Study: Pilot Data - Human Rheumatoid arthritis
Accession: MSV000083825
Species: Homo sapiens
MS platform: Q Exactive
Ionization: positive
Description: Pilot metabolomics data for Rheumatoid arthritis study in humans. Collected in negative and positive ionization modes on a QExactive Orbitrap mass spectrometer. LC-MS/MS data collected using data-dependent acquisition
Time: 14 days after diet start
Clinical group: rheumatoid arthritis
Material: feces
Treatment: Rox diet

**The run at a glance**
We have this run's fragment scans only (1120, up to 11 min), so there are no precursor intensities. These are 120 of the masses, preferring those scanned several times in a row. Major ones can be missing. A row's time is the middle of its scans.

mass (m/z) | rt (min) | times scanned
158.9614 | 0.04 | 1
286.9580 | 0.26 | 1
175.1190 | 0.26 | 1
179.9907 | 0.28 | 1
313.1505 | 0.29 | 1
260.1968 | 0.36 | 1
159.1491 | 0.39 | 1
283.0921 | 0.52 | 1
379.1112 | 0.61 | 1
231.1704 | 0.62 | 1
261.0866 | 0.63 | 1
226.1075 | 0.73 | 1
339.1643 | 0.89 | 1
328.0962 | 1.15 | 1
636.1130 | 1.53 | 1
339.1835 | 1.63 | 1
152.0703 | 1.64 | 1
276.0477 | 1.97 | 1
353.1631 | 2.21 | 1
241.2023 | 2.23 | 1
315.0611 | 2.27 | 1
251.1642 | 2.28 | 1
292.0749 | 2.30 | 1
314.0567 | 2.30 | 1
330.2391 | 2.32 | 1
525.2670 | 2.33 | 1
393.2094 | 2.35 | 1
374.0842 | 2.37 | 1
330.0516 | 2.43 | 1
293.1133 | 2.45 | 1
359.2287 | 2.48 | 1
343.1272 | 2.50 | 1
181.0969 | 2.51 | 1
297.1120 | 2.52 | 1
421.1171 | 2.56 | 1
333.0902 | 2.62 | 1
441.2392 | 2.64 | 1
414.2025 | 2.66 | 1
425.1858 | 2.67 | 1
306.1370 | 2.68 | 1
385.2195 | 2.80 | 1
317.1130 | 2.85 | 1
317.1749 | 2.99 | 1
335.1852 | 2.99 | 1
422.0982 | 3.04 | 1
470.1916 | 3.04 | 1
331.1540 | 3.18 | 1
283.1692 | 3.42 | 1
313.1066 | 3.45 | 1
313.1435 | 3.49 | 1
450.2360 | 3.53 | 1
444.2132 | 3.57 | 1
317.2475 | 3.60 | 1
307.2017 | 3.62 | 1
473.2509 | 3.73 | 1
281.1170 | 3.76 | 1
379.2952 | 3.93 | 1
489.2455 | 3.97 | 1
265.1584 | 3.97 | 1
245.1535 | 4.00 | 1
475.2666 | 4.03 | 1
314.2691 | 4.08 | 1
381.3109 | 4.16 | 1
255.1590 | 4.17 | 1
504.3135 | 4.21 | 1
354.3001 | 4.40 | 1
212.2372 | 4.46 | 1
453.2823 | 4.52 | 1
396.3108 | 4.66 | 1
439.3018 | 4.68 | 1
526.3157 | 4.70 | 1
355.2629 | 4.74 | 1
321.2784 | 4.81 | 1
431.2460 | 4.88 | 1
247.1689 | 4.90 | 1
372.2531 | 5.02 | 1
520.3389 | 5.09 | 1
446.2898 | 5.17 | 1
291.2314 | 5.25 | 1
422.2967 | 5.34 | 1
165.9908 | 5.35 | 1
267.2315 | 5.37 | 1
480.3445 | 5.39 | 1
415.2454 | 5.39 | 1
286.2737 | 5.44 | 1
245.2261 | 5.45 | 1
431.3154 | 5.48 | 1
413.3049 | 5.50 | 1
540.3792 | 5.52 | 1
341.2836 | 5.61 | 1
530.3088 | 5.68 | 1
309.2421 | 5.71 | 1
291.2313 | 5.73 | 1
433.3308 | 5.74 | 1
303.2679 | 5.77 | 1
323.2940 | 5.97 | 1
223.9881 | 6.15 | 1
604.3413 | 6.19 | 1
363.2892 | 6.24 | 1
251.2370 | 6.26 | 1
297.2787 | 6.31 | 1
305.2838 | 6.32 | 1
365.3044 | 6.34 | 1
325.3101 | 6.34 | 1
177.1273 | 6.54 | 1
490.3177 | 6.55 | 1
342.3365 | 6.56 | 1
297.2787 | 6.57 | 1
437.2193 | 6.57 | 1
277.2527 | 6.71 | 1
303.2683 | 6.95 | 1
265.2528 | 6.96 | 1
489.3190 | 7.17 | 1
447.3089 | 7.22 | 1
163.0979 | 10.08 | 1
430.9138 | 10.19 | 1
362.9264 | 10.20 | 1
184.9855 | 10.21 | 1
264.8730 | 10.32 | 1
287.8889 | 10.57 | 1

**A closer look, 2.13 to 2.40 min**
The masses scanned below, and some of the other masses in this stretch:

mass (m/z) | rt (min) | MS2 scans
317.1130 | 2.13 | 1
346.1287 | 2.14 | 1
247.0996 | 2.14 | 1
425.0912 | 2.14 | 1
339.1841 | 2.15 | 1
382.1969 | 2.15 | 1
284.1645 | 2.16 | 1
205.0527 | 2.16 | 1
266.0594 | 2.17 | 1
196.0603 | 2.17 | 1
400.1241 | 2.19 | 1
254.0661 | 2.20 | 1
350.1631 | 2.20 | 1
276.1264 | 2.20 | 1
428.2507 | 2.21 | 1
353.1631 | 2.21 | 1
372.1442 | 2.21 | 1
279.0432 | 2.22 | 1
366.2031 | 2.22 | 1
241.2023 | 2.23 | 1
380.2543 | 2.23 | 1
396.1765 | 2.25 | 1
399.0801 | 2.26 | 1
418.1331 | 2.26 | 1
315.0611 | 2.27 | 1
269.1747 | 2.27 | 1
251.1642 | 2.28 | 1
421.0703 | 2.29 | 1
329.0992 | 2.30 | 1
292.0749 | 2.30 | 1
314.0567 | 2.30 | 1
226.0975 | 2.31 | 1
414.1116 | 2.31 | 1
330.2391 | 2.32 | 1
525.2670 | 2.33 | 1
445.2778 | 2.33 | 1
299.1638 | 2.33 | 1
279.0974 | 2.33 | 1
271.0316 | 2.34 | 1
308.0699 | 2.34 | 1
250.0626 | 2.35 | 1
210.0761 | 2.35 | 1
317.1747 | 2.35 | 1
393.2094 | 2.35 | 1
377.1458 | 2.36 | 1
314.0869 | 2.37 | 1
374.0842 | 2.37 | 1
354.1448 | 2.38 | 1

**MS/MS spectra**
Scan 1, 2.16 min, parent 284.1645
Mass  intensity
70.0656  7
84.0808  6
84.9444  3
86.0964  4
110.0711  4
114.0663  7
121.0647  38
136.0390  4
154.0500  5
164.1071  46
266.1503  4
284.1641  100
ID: The ion is C18H22NO2+.
Annotated peaks: 70.0656 C4H8N+; 84.0808 C5H10N+; 86.0964 C5H12N+ (loss of C13H10O2); 121.0647 C8H9O+ (loss of C10H13NO); 136.0390 C7H6NO2+ (loss of C11H16); 164.1071 C10H14NO+ (loss of C8H8O); 284.1641 C18H22NO2+ (precursor)

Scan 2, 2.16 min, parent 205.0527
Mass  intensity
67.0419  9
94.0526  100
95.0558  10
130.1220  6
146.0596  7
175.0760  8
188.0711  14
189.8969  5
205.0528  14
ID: Ranked ion formulas (unconfirmed): C11H10ClN2+, score 0.31. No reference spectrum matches.

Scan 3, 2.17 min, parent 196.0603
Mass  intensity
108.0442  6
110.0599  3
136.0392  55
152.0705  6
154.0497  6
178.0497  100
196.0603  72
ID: The ion is C9H10NO4+.
Annotated peaks: 108.0442 C6H6NO+ (loss of C3H4O3); 136.0392 C7H6NO2+ (loss of C2H4O2); 152.0705 C8H10NO2+ (loss of CO2); 154.0497 C7H8NO3+ (loss of C2H2O); 178.0497 C9H8NO3+ (loss of H2O); 196.0603 C9H10NO4+ (precursor)

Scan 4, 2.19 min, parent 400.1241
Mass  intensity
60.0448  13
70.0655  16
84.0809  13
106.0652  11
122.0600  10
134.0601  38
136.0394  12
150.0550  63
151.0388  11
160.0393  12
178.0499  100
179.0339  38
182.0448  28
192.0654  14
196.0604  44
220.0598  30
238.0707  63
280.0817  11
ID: The ion is C17H22NO10+.
Annotated peaks: 60.0448 C2H6NO+; 70.0655 C4H8N+; 84.0809 C5H10N+; 106.0652 C7H8N+; 122.0600 C7H8NO+; 134.0601 C8H8NO+; 136.0394 C7H6NO2+; 150.0550 C8H8NO2+; 151.0388 C8H7O3+; 160.0393 C9H6NO2+; 178.0499 C9H8NO3+; 179.0339 C9H7O4+; 182.0448 C8H8NO4+; 192.0654 C10H10NO3+; 196.0604 C9H10NO4+; 220.0598 C11H10NO4+ (loss of C6H12O6); 238.0707 C11H12NO5+ (loss of C6H10O5); 280.0817 C13H14NO6+ (loss of C4H8O4)
Possible structures (probability): CC(=O)OCC(OC(C)=O)C(OC(C)=O)C1OC(C(=O)O)=CC2OC(C)=NC21 as [M+H]+: 0.26; CC(=O)NC1C(O)C=C(C(=O)O)OC1C(OC(C)=O)C(COC(C)=O)OC(C)=O as [M+H-H2O]+: 0.13; other: 0.61

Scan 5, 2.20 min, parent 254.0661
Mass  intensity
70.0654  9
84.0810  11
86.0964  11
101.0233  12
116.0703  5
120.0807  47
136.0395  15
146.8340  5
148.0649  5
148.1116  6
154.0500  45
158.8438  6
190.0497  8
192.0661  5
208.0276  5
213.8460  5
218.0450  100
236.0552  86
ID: C11H12NO6+; most likely C11H11NO6 as [M+H]+. No structure assigned.
Annotated peaks: 70.0654 C4H8N+ (loss of C7H4O6); 101.0233 C4H5O3+ (loss of C7H7NO3); 120.0807 C8H10N+ (loss of C3H2O6); 136.0395 C7H6NO2+ (loss of C4H6O4); 154.0500 C7H8NO3+ (loss of C4H4O3); 190.0497 C10H8NO3+ (loss of CH2O2 + H2O); 192.0661 C10H10NO3+ (loss of CH2O3); 218.0450 C11H8NO4+ (loss of 2 H2O); 236.0552 C11H10NO5+ (loss of H2O)
Possible structures for C11H11NO6 [M+H]+ (probability): 5-(3-carboxypropanoylamino)-2-hydroxybenzoic acid, O=C(O)CCC(=O)Nc1ccc(O)c(C(=O)O)c1: 0.49; 4-(3-carboxypropanoylamino)-2-hydroxybenzoic acid, O=C(O)CCC(=O)Nc1ccc(C(=O)O)c(O)c1: 0.12; other: 0.39

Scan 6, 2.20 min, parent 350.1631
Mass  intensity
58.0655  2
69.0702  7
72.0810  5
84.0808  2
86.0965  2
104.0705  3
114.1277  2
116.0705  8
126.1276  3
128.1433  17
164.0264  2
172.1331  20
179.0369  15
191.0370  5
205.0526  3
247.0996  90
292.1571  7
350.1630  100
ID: C18H25ClN3O2+; most likely C18H24ClN3O2 as [M+H]+. No structure assigned.
Annotated peaks: 69.0702 C5H9+; 72.0810 C4H10N+; 116.0705 C5H10NO2+; 128.1433 C8H18N+; 172.1331 C9H18NO2+ (loss of C9H7ClN2); 179.0369 C9H8ClN2+ (loss of C9H17NO2); 191.0370 C10H8ClN2+ (loss of C8H17NO2); 247.0996 C14H16ClN2+ (loss of C4H9NO2); 292.1571 C16H23ClN3+ (loss of C2H2O2); 350.1630 C18H25ClN3O2+ (precursor)
Possible structures for C18H24ClN3O2 [M+H]+ (probability): CCN(CCCC(C)Nc1ccnc2cc(Cl)ccc12)CC(=O)O (in silico): 0.19; other: 0.81

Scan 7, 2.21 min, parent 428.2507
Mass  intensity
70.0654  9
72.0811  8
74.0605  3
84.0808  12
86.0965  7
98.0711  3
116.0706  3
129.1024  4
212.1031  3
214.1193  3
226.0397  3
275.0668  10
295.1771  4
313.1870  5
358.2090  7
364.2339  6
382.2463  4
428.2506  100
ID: C19H34N5O6+; most likely C19H33N5O6 as [M+H]+. No structure assigned. This scan alone may not settle the call.
Annotated peaks: 70.0654 C4H8N+; 72.0811 C4H10N+; 74.0605 C3H8NO+; 84.0808 C5H10N+; 86.0965 C5H12N+; 98.0711 C4H8N3+; 116.0706 C5H10NO2+; 129.1024 C6H13N2O+; 212.1031 C9H14N3O3+; 214.1193 C9H16N3O3+; 295.1771 C14H23N4O3+ (loss of C5H11NO3); 313.1870 C14H25N4O4+ (loss of C5H9NO2); 358.2090 C15H28N5O5+ (loss of C4H6O); 364.2339 C18H30N5O3+ (loss of CH2O2 + H2O); 382.2463 C18H32N5O4+ (loss of CH2O2); 428.2506 C19H34N5O6+ (precursor)

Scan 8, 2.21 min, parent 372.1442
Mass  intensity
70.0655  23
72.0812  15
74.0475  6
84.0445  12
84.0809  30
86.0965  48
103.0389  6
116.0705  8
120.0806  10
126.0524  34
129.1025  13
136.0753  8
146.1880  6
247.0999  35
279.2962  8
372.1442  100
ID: Appears at about the same time as scan 6, and together they fit one molecule, C18H24ClN3O2, as [M+H]+ there and [M+Na]+ here. So this ion is probably C18H24ClN3NaO2+.
Annotated peaks: 70.0655 C4H8N+; 72.0812 C4H10N+; 84.0445 C4H6NO+; 84.0809 C5H10N+; 86.0965 C5H12N+; 116.0705 C5H10NO2+; 120.0806 C8H10N+; 126.0524 C4H9NNaO2+; 129.1025 C6H13N2O+; 136.0753 C8H10NO+; 247.0999 C14H16ClN2+ (loss of C4H8NNaO2); 372.1442 C18H24ClN3NaO2+ (precursor)

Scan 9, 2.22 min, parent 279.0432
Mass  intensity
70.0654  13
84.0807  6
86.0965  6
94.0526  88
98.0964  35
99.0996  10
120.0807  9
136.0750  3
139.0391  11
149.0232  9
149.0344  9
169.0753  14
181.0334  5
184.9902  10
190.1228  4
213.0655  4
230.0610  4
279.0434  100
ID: C12H11N2O4S+; most likely C12H10N2O4S as [M+H]+. No structure assigned. Likely class: Benzene and substituted derivatives.
Annotated peaks: 94.0526 C5H6N2+•; 139.0391 C7H7O3+ (loss of C5H4N2OS); 149.0232 C8H5O3+ (loss of C4H6N2OS); 149.0344 C7H5N2O2+ (loss of C5H6O2S); 169.0753 C11H9N2+ (loss of CH2O4S); 184.9902 C7H5O4S+ (loss of C5H6N2); 213.0655 C12H9N2O2+ (loss of H2O2S); 279.0434 C12H11N2O4S+ (precursor)
Possible structures for C12H10N2O4S [M+H]+ (probability): 4-(pyridin-2-ylsulfamoyl)benzoic acid, O=C(O)c1ccc(S(=O)(=O)Nc2ccccn2)cc1: 0.23; 3-(pyridin-2-ylsulfamoyl)benzoic acid, O=C(O)c1cccc(S(=O)(=O)Nc2ccccn2)c1: 0.03; other: 0.74

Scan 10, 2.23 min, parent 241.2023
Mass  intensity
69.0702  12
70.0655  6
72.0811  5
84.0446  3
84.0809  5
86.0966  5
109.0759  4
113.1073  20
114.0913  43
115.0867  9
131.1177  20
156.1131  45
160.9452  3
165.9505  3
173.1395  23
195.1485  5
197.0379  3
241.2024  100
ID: C12H25N4O+; most likely C12H24N4O as [M+H]+. No structure assigned.
Annotated peaks: 69.0702 C5H9+ (loss of C7H16N4O); 70.0655 C4H8N+ (loss of C8H17N3O); 72.0811 C4H10N+ (loss of C8H15N3O); 84.0446 C4H6NO+ (loss of C8H19N3); 84.0809 C5H10N+ (loss of C7H15N3O); 86.0966 C5H12N+ (loss of C7H13N3O); 109.0759 C6H9N2+ (loss of C6H16N2O); 113.1073 C6H13N2+ (loss of C6H12N2O); 114.0913 C6H12NO+ (loss of C6H13N3); 115.0867 C5H11N2O+ (loss of C7H14N2); 131.1177 C6H15N2O+ (loss of C6H10N2); 156.1131 C7H14N3O+ (loss of C5H11N); 173.1395 C7H17N4O+ (loss of C5H8); 195.1485 C11H19N2O+ (loss of CH6N2); 241.2024 C12H25N4O+ (precursor)
Possible structures for C12H24N4O [M+H]+ (probability): CC(=O)NCCCCNC(N)=NCC=C(C)C: 0.29; CC(=O)NCCCCN(CC=C(C)C)C(=N)N: 0.24; other: 0.47

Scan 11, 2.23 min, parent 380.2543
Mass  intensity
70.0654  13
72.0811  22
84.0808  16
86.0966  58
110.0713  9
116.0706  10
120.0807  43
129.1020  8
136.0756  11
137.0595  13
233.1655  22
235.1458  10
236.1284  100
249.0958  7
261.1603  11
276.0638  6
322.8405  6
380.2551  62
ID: Ranked ion formulas (unconfirmed): C20H34N3O4+, score 0.66. Top candidate: [M+H]+ of C20H33N3O4. Assuming C20H34N3O4+: assigned ions: 261.1603 C15H21N2O2+, 236.1284 C13H18NO3+, 233.1655 C14H21N2O+, 137.0595 C8H9O2+, 136.0756 C8H10NO+, 129.1020 C6H13N2O+, 120.0807 C8H10N+, 116.0706 C5H10NO2+, 110.0713 C5H8N3+, 86.0966 C5H12N+, 84.0808 C5H10N+, 72.0811 C4H10N+, 70.0654 C4H8N+. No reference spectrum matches.

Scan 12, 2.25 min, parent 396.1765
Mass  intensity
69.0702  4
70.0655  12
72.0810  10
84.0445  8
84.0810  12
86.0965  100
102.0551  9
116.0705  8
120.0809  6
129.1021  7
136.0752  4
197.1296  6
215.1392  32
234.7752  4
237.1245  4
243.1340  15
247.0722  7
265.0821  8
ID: Best ion formula, uncertain: C18H26N3O7+.
Annotated peaks: 69.0702 C5H9+; 70.0655 C4H8N+; 72.0810 C4H10N+; 84.0445 C4H6NO+; 84.0810 C5H10N+; 86.0965 C5H12N+; 102.0551 C4H8NO2+; 116.0705 C5H10NO2+; 120.0809 C8H10N+; 129.1021 C6H13N2O+; 136.0752 C8H10NO+; 215.1392 C10H19N2O3+ (loss of C8H7NO4); 243.1340 C11H19N2O4+ (loss of C7H7NO3); 247.0722 C12H11N2O4+ (loss of C6H15NO3); 265.0821 C12H13N2O5+ (loss of C6H13NO2)

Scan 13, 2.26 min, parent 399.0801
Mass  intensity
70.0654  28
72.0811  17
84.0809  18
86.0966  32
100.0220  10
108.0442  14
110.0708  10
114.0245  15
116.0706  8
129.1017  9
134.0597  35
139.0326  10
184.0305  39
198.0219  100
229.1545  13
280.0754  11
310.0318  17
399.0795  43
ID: By mass alone: 116.0706 C5H10NO2+, 110.0708 C5H8N3+, 108.0442 C6H6NO+, 86.0966 C5H12N+, 84.0809 C5H10N+, 72.0811 C4H10N+, 70.0654 C4H8N+. Possible markers: 86.0966 (leucine or isoleucine immonium), 84.0809 (lysine or pipecolate immonium), 70.0654 (proline immonium). No confident formula. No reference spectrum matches.

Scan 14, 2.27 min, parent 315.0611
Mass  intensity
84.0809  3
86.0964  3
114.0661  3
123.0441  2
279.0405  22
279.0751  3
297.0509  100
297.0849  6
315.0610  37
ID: Best ion formula, uncertain: C15H11N2O6+.
Annotated peaks: 297.0509 C15H9N2O5+ (loss of H2O); 315.0610 C15H11N2O6+ (precursor)

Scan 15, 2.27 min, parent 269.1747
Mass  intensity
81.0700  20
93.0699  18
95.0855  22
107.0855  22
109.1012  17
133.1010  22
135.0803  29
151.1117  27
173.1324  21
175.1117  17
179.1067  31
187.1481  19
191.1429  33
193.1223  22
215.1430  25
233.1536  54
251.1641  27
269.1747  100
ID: C15H25O4+; most likely C15H24O4 as [M+H]+. No structure assigned.
Annotated peaks: 81.0700 C6H9+ (loss of C9H16O4); 93.0699 C7H9+ (loss of C8H16O4); 95.0855 C7H11+ (loss of C8H14O4); 107.0855 C8H11+ (loss of C7H14O4); 109.1012 C8H13+ (loss of C7H12O4); 133.1010 C10H13+ (loss of C5H12O4); 135.0803 C9H11O+ (loss of C6H14O3); 151.1117 C10H15O+ (loss of C5H10O3); 173.1324 C13H17+; 175.1117 C12H15O+; 179.1067 C11H15O2+ (loss of C4H10O2); 187.1481 C14H19+; 191.1429 C13H19O+ (loss of C2H6O3); 193.1223 C12H17O2+ (loss of C3H8O2); 215.1430 C15H19O+ (loss of 3 H2O); 233.1536 C15H21O2+ (loss of 2 H2O); 251.1641 C15H23O3+ (loss of H2O); 269.1747 C15H25O4+ (precursor)
Possible structures for C15H24O4 [M+H]+ (probability): Deoxydihydro-artemisinin, CC1CCC2C(C)C(O)OC3OC4(C)CCC1C32O4: 0.10; CC1CCC2C(C)COC3OC4(C)CCC1C32OO4: 0.03; other: 0.87

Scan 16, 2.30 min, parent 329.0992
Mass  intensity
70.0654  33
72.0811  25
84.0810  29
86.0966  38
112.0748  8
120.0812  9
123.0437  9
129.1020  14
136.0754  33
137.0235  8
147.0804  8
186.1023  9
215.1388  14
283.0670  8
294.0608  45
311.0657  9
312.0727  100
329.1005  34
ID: Precursor loses NH3 to 312.0727. By mass alone: 136.0754 C8H10NO+, 129.1020 C6H13N2O+, 123.0437 C7H7O2+, 120.0812 C8H10N+, 86.0966 C5H12N+, 84.0810 C5H10N+, 72.0811 C4H10N+, 70.0654 C4H8N+. Possible markers: 136.0754 (tyrosine immonium), 86.0966 (leucine or isoleucine immonium), 84.0810 (lysine or pipecolate immonium). Ranked ion formulas (unconfirmed): C14H21N2O3S2+, score 0.37. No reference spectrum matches.

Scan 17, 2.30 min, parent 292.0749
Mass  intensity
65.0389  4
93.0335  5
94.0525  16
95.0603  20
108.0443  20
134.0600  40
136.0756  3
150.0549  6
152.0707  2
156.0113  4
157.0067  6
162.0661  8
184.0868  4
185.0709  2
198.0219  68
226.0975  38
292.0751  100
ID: [M+H]+ of C13H13N3O3S, probably CC(=O)Nc1ccc(S(=O)(=O)Nc2ccccn2)cc1. Likely class: Benzene and substituted derivatives.
Annotated peaks: 65.0389 C5H5+; 93.0335 C6H5O+ (loss of C7H9N3O2S); 94.0525 C5H6N2+•; 95.0603 C5H7N2+ (loss of C8H7NO3S); 108.0443 C6H6NO+ (loss of C7H8N2O2S); 134.0600 C8H8NO+ (loss of C5H6N2O2S); 136.0756 C8H10NO+ (loss of C5H4N2O2S); 150.0549 C8H8NO2+ (loss of C5H6N2OS); 156.0113 C6H6NO2S+ (loss of C7H8N2O); 157.0067 C5H5N2O2S+ (loss of C8H9NO); 162.0661 C8H8N3O+ (loss of C5H6O2S); 184.0868 C11H10N3+ (loss of C2H4O3S); 198.0219 C8H8NO3S+ (loss of C5H6N2); 226.0975 C13H12N3O+ (loss of H2O2S); 292.0751 C13H14N3O3S+ (precursor)
Possible structures for C13H13N3O3S [M+H]+ (probability): CC(=O)Nc1ccc(S(=O)(=O)Nc2ccccn2)cc1: 0.82; other: 0.18

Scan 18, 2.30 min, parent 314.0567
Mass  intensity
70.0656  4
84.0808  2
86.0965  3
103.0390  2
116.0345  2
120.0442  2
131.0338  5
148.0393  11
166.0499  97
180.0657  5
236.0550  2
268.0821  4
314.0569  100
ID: Elutes with scan 17, and the two masses fit one molecule, C13H13N3O3S, as [M+H]+ there and [M+Na]+ here. [M+Na]+ of C13H13N3O3S, probably CC(=O)Nc1ccc(S(=O)(=O)Nc2ccccn2)cc1. Another ion of the same compound would help confirm this.
Annotated peaks: 70.0656 C4H8N+; 148.0393 C8H6NO2+ (loss of C5H7N2NaOS); 166.0499 C8H8NO3+ (loss of C5H5N2NaS); 180.0657 C9H10NO3+ (loss of C4H3N2NaS); 314.0569 C13H13N3NaO3S+ (precursor)

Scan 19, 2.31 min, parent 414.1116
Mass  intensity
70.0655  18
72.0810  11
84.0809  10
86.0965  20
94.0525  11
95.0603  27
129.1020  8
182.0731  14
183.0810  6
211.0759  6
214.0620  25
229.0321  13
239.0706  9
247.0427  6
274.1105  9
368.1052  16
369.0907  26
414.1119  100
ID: Level 4: C20H19N3O5S | [M+H]+.
Annotated peaks: 70.0655 C4H8N+; 72.0810 C4H10N+; 84.0809 C5H10N+; 86.0965 C5H12N+; 94.0525 C5H6N2+•; 95.0603 C5H7N2+; 129.1020 C6H13N2O+; 182.0731 C13H10O+•; 183.0810 C13H11O+; 211.0759 C14H11O2+; 229.0321 C13H9O2S+ (loss of C7H11N3O3); 239.0706 C15H11O3+ (loss of C5H9N3O2S); 247.0427 C13H11O3S+ (loss of C7H9N3O2); 274.1105 C18H14N2O+•; 368.1052 C19H18N3O3S+ (loss of CH2O2); 369.0907 C19H17N2O4S+ (loss of CH3NO); 414.1119 C20H20N3O5S+ (precursor)

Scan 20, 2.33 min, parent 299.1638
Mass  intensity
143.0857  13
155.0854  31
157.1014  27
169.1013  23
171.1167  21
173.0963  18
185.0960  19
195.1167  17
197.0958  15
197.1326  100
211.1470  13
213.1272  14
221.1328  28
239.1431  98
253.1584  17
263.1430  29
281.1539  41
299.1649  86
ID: Precursor ion composition C19H23O3+; no structure assigned.
Annotated peaks: 143.0857 C11H11+ (loss of C8H12O3); 155.0854 C12H11+ (loss of C7H12O3); 157.1014 C12H13+ (loss of C7H10O3); 169.1013 C13H13+ (loss of C6H10O3); 171.1167 C13H15+ (loss of C6H8O3); 173.0963 C12H13O+ (loss of C7H10O2); 185.0960 C13H13O+ (loss of C6H10O2); 195.1167 C15H15+ (loss of C4H8O3); 197.0958 C14H13O+ (loss of C5H10O2); 197.1326 C15H17+ (loss of C4H6O3); 213.1272 C15H17O+ (loss of C4H6O2); 221.1328 C17H17+ (loss of C2H6O3); 239.1431 C17H19O+ (loss of C2H4O2); 253.1584 C18H21O+ (loss of CH2O2); 263.1430 C19H19O+ (loss of 2 H2O); 281.1539 C19H21O2+ (loss of H2O); 299.1649 C19H23O3+ (precursor)

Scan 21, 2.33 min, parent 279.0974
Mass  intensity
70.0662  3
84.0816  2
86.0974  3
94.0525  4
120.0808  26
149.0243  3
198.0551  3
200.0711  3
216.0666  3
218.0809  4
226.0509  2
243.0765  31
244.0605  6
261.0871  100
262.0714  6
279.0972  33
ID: The ion is C13H15N2O5+.
Annotated peaks: 120.0808 C8H10N+ (loss of C5H5NO5); 218.0809 C12H12NO3+ (loss of CH3NO2); 243.0765 C13H11N2O3+ (loss of 2 H2O); 244.0605 C13H10NO4+ (loss of H2O + NH3); 261.0871 C13H13N2O4+ (loss of H2O); 262.0714 C13H12NO5+ (loss of NH3); 279.0972 C13H15N2O5+ (precursor)

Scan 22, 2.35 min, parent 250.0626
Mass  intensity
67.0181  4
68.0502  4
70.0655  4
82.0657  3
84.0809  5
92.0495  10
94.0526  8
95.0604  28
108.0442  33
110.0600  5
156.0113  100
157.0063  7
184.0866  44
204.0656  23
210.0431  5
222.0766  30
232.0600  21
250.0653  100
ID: By mass alone: 110.0600 C6H8NO+, 108.0442 C6H6NO+, 95.0604 C5H7N2+, 92.0495 C6H6N+. No confident formula. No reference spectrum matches.

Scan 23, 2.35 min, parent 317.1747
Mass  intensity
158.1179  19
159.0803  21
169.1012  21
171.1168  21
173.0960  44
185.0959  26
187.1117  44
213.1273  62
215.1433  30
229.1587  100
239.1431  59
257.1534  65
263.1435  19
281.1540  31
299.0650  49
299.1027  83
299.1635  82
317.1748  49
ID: Precursor loses H2O to 299.1635, 2 H2O to 281.1540, C2H4O2 to 257.1534, C6H10O4 to 171.1168. By mass alone: 171.1168 C13H15+, 169.1012 C13H13+, 158.1179 C8H16NO2+. No confident formula. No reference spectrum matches.

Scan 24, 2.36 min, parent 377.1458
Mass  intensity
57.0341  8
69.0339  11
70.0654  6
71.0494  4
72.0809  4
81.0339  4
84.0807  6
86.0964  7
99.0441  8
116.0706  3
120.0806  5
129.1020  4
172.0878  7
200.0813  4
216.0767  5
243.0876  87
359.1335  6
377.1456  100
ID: Putatively Riboflavin (C17H20N4O6, [M+H]+): Cc1cc2nc3c(=O)[nH]c(=O)nc-3n(CC(O)C(O)C(O)CO)c2cc1C A positional isomer or stereoisomer could give the same spectrum.
Annotated peaks: 57.0341 C3H5O+; 69.0339 C4H5O+; 71.0494 C4H7O+; 81.0339 C5H5O+; 99.0441 C5H7O2+; 172.0878 C10H10N3+; 200.0813 C11H10N3O+ (loss of C6H11NO5); 216.0767 C11H10N3O2+ (loss of C6H11NO4); 243.0876 C12H11N4O2+ (loss of C5H10O4); 377.1456 C17H21N4O6+ (precursor)

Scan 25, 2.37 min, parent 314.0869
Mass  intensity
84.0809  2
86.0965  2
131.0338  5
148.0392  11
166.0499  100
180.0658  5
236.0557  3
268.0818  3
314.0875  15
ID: The ion is C13H16NO8+.
Annotated peaks: 131.0338 C5H7O4+ (loss of C8H9NO4); 148.0392 C8H6NO2+ (loss of C5H10O6); 166.0499 C8H8NO3+ (loss of C5H8O5); 180.0658 C9H10NO3+ (loss of C4H6O5); 314.0875 C13H16NO8+ (precursor)

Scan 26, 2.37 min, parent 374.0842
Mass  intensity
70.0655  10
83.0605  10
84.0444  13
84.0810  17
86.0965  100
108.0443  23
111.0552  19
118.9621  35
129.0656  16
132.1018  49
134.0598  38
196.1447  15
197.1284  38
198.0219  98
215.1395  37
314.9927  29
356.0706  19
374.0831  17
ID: By mass alone: 132.1018 C6H14NO2+, 129.0656 C5H9N2O2+, 111.0552 C5H7N2O+, 108.0443 C6H6NO+, 86.0965 C5H12N+, 84.0810 C5H10N+, 84.0444 C4H6NO+, 83.0605 C4H7N2+, 70.0655 C4H8N+. Possible markers: 86.0965 (leucine or isoleucine immonium), 84.0810 (lysine or pipecolate immonium). Ranked ion formulas (unconfirmed): C14H20N3O5S2+, score 0.20. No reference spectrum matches.

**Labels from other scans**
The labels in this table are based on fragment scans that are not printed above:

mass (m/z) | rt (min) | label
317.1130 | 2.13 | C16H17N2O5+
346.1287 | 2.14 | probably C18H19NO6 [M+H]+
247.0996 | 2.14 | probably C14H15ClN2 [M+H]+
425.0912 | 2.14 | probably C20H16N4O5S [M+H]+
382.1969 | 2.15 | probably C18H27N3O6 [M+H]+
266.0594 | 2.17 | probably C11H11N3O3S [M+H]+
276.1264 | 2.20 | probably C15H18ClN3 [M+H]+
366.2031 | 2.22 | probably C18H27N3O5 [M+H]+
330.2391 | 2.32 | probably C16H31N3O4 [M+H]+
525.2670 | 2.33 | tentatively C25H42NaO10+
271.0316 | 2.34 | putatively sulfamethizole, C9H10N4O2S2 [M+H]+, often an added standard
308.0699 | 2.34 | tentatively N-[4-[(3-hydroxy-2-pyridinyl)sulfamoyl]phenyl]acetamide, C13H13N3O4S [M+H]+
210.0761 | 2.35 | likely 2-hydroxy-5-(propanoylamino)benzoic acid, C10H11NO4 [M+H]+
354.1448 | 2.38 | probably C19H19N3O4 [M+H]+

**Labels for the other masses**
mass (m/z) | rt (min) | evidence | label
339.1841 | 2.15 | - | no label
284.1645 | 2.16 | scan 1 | C18H22NO2+
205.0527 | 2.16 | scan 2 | no label
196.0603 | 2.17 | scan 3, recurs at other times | C9H10NO4+ (perhaps background, or a peak's tail)
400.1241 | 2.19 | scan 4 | C17H22NO10+
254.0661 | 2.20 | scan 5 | probably C11H11NO6 [M+H]+
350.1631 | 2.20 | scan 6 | probably C18H24ClN3O2 [M+H]+
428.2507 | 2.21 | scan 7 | probably C19H33N5O6 [M+H]+
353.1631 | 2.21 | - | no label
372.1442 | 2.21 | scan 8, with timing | probably [M+Na]+ of the molecule that gives 350.1631 (C18H24ClN3O2)
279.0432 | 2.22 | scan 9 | probably C12H10N2O4S [M+H]+
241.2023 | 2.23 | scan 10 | probably C12H24N4O [M+H]+
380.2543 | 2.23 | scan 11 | no label
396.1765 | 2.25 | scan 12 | tentatively C18H26N3O7+
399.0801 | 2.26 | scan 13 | no label
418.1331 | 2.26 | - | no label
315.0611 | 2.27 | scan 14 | tentatively C15H11N2O6+
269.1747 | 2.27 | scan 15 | probably C15H24O4 [M+H]+
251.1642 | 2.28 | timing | probably [M+H-H2O]+ of the molecule that gives 269.1747 (C15H24O4)
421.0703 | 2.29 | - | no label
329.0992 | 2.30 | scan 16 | no label
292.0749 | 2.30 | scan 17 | likely CC(=O)Nc1ccc(S(=O)(=O)Nc2ccccn2)cc1, C13H13N3O3S [M+H]+
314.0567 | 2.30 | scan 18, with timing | probably [M+Na]+ of the molecule that gives 292.0749 (likely CC(=O)Nc1ccc(S(=O)(=O)Nc2ccccn2)cc1)
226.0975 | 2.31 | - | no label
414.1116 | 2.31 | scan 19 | probably C20H19N3O5S [M+H]+
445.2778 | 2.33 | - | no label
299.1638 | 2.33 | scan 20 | C19H23O3+
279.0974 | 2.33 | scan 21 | C13H15N2O5+
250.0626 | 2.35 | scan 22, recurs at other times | no label (perhaps background, or a peak's tail)
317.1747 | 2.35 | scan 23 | no label
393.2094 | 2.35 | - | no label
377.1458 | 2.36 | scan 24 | putatively Riboflavin, C17H20N4O6 [M+H]+
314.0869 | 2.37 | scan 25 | C13H16NO8+
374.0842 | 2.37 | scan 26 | no label

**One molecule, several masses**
- At 2.20 min, 2 masses probably come from one molecule, C18H24ClN3O2: 350.1631 [M+H]+ and 372.1442 [M+Na]+.
- At 2.27 min, 2 masses probably come from one molecule, C15H24O4: 269.1747 [M+H]+ and 251.1642 [M+H-H2O]+.
- At 2.30 min, 2 masses probably come from one molecule, likely CC(=O)Nc1ccc(S(=O)(=O)Nc2ccccn2)cc1 (C13H13N3O3S): 292.0749 [M+H]+ and 314.0567 [M+Na]+.